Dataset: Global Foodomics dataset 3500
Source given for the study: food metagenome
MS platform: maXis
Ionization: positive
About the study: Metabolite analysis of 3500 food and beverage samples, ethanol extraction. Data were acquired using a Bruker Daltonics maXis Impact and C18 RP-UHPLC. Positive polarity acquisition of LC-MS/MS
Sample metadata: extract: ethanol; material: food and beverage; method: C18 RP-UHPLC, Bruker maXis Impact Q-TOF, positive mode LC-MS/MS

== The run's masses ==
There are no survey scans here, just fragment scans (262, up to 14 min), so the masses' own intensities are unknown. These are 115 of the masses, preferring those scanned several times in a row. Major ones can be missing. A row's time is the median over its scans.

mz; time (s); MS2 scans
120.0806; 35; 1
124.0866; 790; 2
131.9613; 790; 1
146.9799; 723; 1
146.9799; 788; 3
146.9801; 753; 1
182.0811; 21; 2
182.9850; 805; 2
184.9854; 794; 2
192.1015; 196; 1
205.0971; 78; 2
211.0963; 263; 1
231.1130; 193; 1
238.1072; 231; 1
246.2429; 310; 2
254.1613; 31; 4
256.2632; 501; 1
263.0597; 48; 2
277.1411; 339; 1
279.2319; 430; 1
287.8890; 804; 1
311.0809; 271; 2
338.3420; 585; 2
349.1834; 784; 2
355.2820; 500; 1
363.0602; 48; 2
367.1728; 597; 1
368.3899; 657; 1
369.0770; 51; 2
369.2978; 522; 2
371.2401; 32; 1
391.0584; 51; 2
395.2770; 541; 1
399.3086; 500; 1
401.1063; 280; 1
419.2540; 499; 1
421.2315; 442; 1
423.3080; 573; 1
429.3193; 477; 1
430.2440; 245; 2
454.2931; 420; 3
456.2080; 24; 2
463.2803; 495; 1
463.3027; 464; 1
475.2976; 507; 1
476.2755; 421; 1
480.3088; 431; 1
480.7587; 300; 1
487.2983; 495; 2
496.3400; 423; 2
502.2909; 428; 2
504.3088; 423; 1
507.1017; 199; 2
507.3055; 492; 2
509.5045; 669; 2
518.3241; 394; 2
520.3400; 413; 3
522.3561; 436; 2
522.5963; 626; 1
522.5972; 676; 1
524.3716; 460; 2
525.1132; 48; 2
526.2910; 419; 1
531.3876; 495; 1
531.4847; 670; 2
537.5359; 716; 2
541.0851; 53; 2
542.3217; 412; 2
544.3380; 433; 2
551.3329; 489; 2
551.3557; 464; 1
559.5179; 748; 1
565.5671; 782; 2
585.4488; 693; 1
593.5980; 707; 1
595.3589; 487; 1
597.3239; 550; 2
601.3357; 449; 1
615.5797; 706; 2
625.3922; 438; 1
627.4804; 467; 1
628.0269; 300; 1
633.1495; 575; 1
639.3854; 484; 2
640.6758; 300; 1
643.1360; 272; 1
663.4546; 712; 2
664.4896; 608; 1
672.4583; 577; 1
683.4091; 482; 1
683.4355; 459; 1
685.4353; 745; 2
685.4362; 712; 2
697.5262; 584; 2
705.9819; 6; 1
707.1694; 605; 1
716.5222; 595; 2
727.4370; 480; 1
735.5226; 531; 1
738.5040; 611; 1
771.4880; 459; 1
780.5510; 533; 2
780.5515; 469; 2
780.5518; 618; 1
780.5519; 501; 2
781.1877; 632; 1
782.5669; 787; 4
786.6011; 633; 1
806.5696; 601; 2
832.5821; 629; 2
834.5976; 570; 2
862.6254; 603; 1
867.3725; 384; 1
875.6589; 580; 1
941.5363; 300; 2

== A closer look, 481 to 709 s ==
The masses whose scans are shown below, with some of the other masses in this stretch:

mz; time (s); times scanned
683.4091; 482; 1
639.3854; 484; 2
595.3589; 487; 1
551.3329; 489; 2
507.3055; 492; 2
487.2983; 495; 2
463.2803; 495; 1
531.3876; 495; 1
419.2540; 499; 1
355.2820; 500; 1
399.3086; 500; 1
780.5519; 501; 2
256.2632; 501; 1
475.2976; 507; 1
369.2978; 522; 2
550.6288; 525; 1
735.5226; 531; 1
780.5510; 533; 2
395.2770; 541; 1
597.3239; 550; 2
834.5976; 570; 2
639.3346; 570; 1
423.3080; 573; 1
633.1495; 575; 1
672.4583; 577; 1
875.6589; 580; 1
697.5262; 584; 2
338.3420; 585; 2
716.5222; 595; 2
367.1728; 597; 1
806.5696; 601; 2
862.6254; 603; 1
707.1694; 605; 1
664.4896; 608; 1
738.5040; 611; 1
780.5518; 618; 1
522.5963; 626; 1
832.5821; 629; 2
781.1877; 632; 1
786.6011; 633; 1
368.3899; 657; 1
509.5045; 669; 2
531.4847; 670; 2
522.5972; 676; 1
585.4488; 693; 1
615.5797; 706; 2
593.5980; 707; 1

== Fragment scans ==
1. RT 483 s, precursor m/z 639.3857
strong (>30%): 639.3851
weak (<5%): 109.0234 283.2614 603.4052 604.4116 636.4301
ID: Tentative composition C36H60ClO5S+.

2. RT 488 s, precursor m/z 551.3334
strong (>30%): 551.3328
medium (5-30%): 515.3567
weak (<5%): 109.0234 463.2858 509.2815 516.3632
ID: Tentative composition C26H53ClNaO8+. This ion alone may not settle the call.

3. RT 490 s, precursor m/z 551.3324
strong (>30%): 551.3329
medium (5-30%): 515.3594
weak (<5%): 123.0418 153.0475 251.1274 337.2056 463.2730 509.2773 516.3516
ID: Tentative composition C26H53ClNaO8+. This ion alone may not settle the call.

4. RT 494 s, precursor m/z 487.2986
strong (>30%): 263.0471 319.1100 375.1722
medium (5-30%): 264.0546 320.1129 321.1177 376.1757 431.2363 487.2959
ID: Tentatively CC(C)(C)c1cc2c(c(C(C)(C)C)c1)OP(=O)(O)Oc1c(cc(C(C)(C)C)cc1C(C)(C)C)C2 (C29H43O4P, [M+H]+). Class: Organic phosphoric acids and derivatives.
Structure candidates for C29H43O4P [M+H]+, most likely first: CC(C)(C)c1cc2c(c(C(C)(C)C)c1)OP(=O)(O)Oc1c(cc(C(C)(C)C)cc1C(C)(C)C)C2 58% | other 42%
Fragment ions: 263.0471 = C13H12O4P+ | 319.1100 = C17H20O4P+ | 375.1722 = C21H28O4P+ | 487.2959 = precursor

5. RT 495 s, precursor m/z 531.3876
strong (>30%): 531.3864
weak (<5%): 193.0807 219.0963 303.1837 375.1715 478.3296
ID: Tentative composition C27H56NaO8+. This ion alone may not settle the call.

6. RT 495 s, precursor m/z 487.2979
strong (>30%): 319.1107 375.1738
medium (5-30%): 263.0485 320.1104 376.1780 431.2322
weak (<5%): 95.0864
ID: Tentative composition C29H44O4P+. This scan alone may not settle the call.

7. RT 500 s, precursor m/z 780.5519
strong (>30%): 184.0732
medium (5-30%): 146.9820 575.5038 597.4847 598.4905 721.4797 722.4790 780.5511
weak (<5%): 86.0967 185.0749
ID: Tentative composition C42H80NNaO8P+. Class: Glycerophospholipids.
Fragment ions: 86.0967 = C5H12N+ | 146.9820 = C2H5NaO4P+ | 575.5038 = C37H67O4+ | 780.5511 = precursor

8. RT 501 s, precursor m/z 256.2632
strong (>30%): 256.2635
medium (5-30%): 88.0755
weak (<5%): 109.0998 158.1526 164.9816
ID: Likely formula C16H33NO ([M+H]+, ion C16H34NO+).
Structure candidates for C16H33NO [M+H]+, most likely first: Palmitamide, CCCCCCCCCCCCCCCC(N)=O 27% | other 73%
Fragment ions: 88.0755 = C4H10NO+ | 256.2635 = precursor

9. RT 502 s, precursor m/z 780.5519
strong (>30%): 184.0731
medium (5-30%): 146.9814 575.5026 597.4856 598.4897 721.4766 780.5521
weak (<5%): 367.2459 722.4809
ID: Tentative composition C42H80NNaO8P+. Class: Glycerophospholipids.
Fragment ions: 146.9814 = C2H5NaO4P+ | 367.2459 = C19H36NaO5+ | 575.5026 = C37H67O4+ | 721.4766 = C39H71NaO8P+ (loss of C3H9N) | 780.5521 = precursor

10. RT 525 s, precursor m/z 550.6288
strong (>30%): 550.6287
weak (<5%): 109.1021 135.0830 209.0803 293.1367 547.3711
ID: Tentative composition C38H80N+.

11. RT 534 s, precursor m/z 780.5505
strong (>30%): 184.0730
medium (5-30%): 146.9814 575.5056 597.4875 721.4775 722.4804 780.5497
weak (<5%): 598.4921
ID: Tentative composition C42H80NNaO8P+. Class: Glycerophospholipids.
Fragment ions: 146.9814 = C2H5NaO4P+ | 597.4875 = C39H65O4+ | 721.4775 = C39H71NaO8P+ (loss of C3H9N) | 780.5497 = precursor

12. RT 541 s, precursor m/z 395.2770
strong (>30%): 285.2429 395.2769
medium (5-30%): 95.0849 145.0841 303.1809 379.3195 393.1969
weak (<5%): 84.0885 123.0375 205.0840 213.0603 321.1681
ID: Tentative composition C21H40NaO5+. This ion alone may not settle the call.

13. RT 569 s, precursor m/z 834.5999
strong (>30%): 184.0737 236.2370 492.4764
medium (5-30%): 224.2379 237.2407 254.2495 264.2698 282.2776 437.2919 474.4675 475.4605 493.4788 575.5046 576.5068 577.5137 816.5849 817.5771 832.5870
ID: Likely the lipid PC 40:6 (C48H84NO8P, [M+H]+). This scan alone may not settle the call.
Fragment ions: 184.0737 = C5H15NO4P+ | 224.2379 = C15H30N+ | 236.2370 = C16H30N+ | 437.2919 = C28H39NO3+• | 474.4675 = C32H60NO+ | 492.4764 = C32H62NO2+

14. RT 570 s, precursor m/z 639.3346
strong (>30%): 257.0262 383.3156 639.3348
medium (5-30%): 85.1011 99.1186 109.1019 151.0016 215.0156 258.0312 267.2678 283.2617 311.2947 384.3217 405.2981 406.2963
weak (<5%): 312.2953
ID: Tentatively CCCCCCCCCCCCCCCCCC(=O)OCC(COC(=O)C(OC(C)=O)C(OC(C)=O)C(=O)O)OC(C)=O or a related isomer (C31H52O12, [M+Na]+). Class: Carboxylic acids and derivatives.
Fragment ions: 85.1011 = C6H13+ | 109.1019 = C8H13+ | 215.0156 = C6H8NaO7+ | 257.0262 = C8H10NaO8+ | 267.2678 = C18H35O+ | 311.2947 = C20H39O2+ | 383.3156 = C23H43O4+ | 405.2981 = C23H42NaO4+ | 639.3348 = precursor

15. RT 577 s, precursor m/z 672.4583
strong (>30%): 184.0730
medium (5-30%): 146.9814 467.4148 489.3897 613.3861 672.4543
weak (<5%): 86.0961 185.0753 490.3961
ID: Tentative composition C34H68NNaO8P+. This ion alone may not settle the call.
Fragment ions: 86.0961 = C5H12N+ | 146.9814 = C2H5NaO4P+ | 489.3897 = C29H54NaO4+ | 672.4543 = precursor

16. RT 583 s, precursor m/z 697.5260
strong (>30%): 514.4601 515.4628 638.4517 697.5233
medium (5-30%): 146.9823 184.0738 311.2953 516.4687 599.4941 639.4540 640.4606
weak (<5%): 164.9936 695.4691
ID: Lipid SM 32:1;O2 (C37H75N2O6P, [M+Na]+); chains and positions are not fixed. This scan alone may not settle the call.
Fragment ions: 146.9823 = C2H5NaO4P+ | 638.4517 = C34H66NNaO6P+ (loss of C3H9N) | 697.5233 = precursor

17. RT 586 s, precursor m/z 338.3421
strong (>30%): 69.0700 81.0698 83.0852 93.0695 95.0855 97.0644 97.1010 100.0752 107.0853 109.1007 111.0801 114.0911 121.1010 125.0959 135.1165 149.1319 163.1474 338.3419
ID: Likely formula C22H43NO ([M+H]+, ion C22H44NO+). Class: Fatty Acyls.
Fragment ions: 69.0700 = C5H9+ | 81.0698 = C6H9+ | 83.0852 = C6H11+ | 93.0695 = C7H9+ | 95.0855 = C7H11+ | 97.0644 = C6H9O+ | 97.1010 = C7H13+ | 100.0752 = C5H10NO+ | 107.0853 = C8H11+ | 109.1007 = C8H13+ | 111.0801 = C7H11O+ | 114.0911 = C6H12NO+ | 121.1010 = C9H13+ | 125.0959 = C8H13O+ | 135.1165 = C10H15+ | 149.1319 = C11H17+ | 163.1474 = C12H19+ | 338.3419 = precursor

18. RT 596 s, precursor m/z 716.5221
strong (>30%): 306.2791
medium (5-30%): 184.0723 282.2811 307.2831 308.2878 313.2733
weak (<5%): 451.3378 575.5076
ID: Likely formula C39H74NO8P ([M+H]+, ion C39H75NO8P+). Class: Glycerophospholipids. This scan alone may not settle the call.
Fragment ions: 184.0723 = C5H15NO4P+ | 306.2791 = C20H36NO+ | 313.2733 = C19H37O3+

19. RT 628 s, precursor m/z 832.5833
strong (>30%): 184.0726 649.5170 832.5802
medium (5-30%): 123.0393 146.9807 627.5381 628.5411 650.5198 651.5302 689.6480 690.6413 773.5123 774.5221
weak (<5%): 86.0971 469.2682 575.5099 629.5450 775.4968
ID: Tentative composition C46H84NNaO8P+. Class: Glycerophospholipids.
Fragment ions: 86.0971 = C5H12N+ | 146.9807 = C2H5NaO4P+ | 469.2682 = C23H43NaO6P+ | 832.5802 = precursor

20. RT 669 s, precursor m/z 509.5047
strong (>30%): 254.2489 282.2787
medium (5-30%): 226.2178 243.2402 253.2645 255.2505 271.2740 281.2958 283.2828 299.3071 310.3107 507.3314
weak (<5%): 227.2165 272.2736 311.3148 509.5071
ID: The ion is C32H65N2O2+. This scan alone may not settle the call.

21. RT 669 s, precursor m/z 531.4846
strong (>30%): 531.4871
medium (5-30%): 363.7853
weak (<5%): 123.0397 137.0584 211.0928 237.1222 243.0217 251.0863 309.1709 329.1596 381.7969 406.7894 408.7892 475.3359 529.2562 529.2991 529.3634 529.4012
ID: Tentative composition C32H64N2NaO2+. This ion alone may not settle the call.

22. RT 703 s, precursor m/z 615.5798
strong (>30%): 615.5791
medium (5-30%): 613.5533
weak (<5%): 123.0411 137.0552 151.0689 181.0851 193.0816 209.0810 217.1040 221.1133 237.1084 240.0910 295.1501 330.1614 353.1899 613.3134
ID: Reads as inorganic or metal-containing ion. This scan alone may not settle the call.

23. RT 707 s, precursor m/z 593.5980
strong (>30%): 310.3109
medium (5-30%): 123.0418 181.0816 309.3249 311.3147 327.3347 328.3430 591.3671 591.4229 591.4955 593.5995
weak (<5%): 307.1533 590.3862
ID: Tentatively CCCCCCCCCCCCCCCCCC(=O)NCCNC(=O)CCCCCCCCCCCCCCCCC or a related isomer (C38H76N2O2, [M+H]+). This scan alone may not settle the call.
Fragment ions: 310.3109 = C20H40NO+ | 593.5995 = precursor

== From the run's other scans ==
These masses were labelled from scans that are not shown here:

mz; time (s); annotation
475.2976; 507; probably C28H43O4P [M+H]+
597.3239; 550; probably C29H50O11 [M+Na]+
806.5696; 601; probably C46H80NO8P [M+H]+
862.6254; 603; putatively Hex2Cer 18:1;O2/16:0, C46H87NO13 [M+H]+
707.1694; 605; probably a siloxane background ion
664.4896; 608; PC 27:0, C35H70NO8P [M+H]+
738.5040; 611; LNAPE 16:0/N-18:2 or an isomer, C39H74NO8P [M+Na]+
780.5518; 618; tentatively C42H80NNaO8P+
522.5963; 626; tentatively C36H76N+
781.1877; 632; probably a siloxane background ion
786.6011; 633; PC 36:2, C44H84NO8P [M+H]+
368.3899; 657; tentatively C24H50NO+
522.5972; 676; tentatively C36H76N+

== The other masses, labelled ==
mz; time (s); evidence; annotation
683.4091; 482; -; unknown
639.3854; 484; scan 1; tentatively C36H60ClO5S+, in a PEG-type series, so probably a contaminant
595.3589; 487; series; probably a PEG-type polymer or detergent, one of a series with steps of C2H4O
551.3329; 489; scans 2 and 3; tentatively C26H53ClNaO8+, in a PEG-type series, so probably a contaminant
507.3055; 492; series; probably a PEG-type polymer or detergent, one of a series with steps of C2H4O
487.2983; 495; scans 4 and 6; tentatively CC(C)(C)c1cc2c(c(C(C)(C)C)c1)OP(=O)(O)Oc1c(cc(C(C)(C)C)cc1C(C)(C)C)C2, C29H43O4P [M+H]+, usually a lab contaminant
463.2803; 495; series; probably a PEG-type polymer or detergent, one of a series with steps of C2H4O
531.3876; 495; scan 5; tentatively C27H56NaO8+
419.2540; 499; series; probably a PEG-type polymer or detergent, one of a series with steps of C2H4O
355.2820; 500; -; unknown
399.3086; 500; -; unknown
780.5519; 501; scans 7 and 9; tentatively C42H80NNaO8P+
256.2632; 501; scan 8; probably C16H33NO [M+H]+
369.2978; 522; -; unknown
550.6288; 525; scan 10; tentatively C38H80N+
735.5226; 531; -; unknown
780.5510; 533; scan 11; tentatively C42H80NNaO8P+
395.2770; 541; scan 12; tentatively C21H40NaO5+
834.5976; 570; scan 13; likely PC 40:6, C48H84NO8P [M+H]+
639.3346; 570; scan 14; tentatively CCCCCCCCCCCCCCCCCC(=O)OCC(COC(=O)C(OC(C)=O)C(OC(C)=O)C(=O)O)OC(C)=O or an isomer, C31H52O12 [M+Na]+
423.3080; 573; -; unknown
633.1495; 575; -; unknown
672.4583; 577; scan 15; tentatively C34H68NNaO8P+
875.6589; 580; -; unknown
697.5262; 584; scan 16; likely SM 32:1;O2, C37H75N2O6P [M+Na]+
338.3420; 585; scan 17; probably C22H43NO [M+H]+
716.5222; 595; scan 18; probably C39H74NO8P [M+H]+
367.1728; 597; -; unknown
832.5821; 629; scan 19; tentatively C46H84NNaO8P+
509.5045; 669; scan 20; probably C32H65N2O2+
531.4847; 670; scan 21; tentatively C32H64N2NaO2+
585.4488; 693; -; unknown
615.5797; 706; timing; probably [M+Na]+ of the molecule that gives 593.5980 (C38H76N2O2), usually a lab contaminant
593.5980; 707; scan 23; tentatively CCCCCCCCCCCCCCCCCC(=O)NCCNC(=O)CCCCCCCCCCCCCCCCC or an isomer, C38H76N2O2 [M+H]+, usually a lab contaminant

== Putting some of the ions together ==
- At 707 s, 2 masses probably come from one molecule, tentatively CCCCCCCCCCCCCCCCCC(=O)NCCNC(=O)CCCCCCCCCCCCCCCCC or an isomer (C38H76N2O2), usually a lab contaminant: 593.5980 [M+H]+ and 615.5797 [M+Na]+.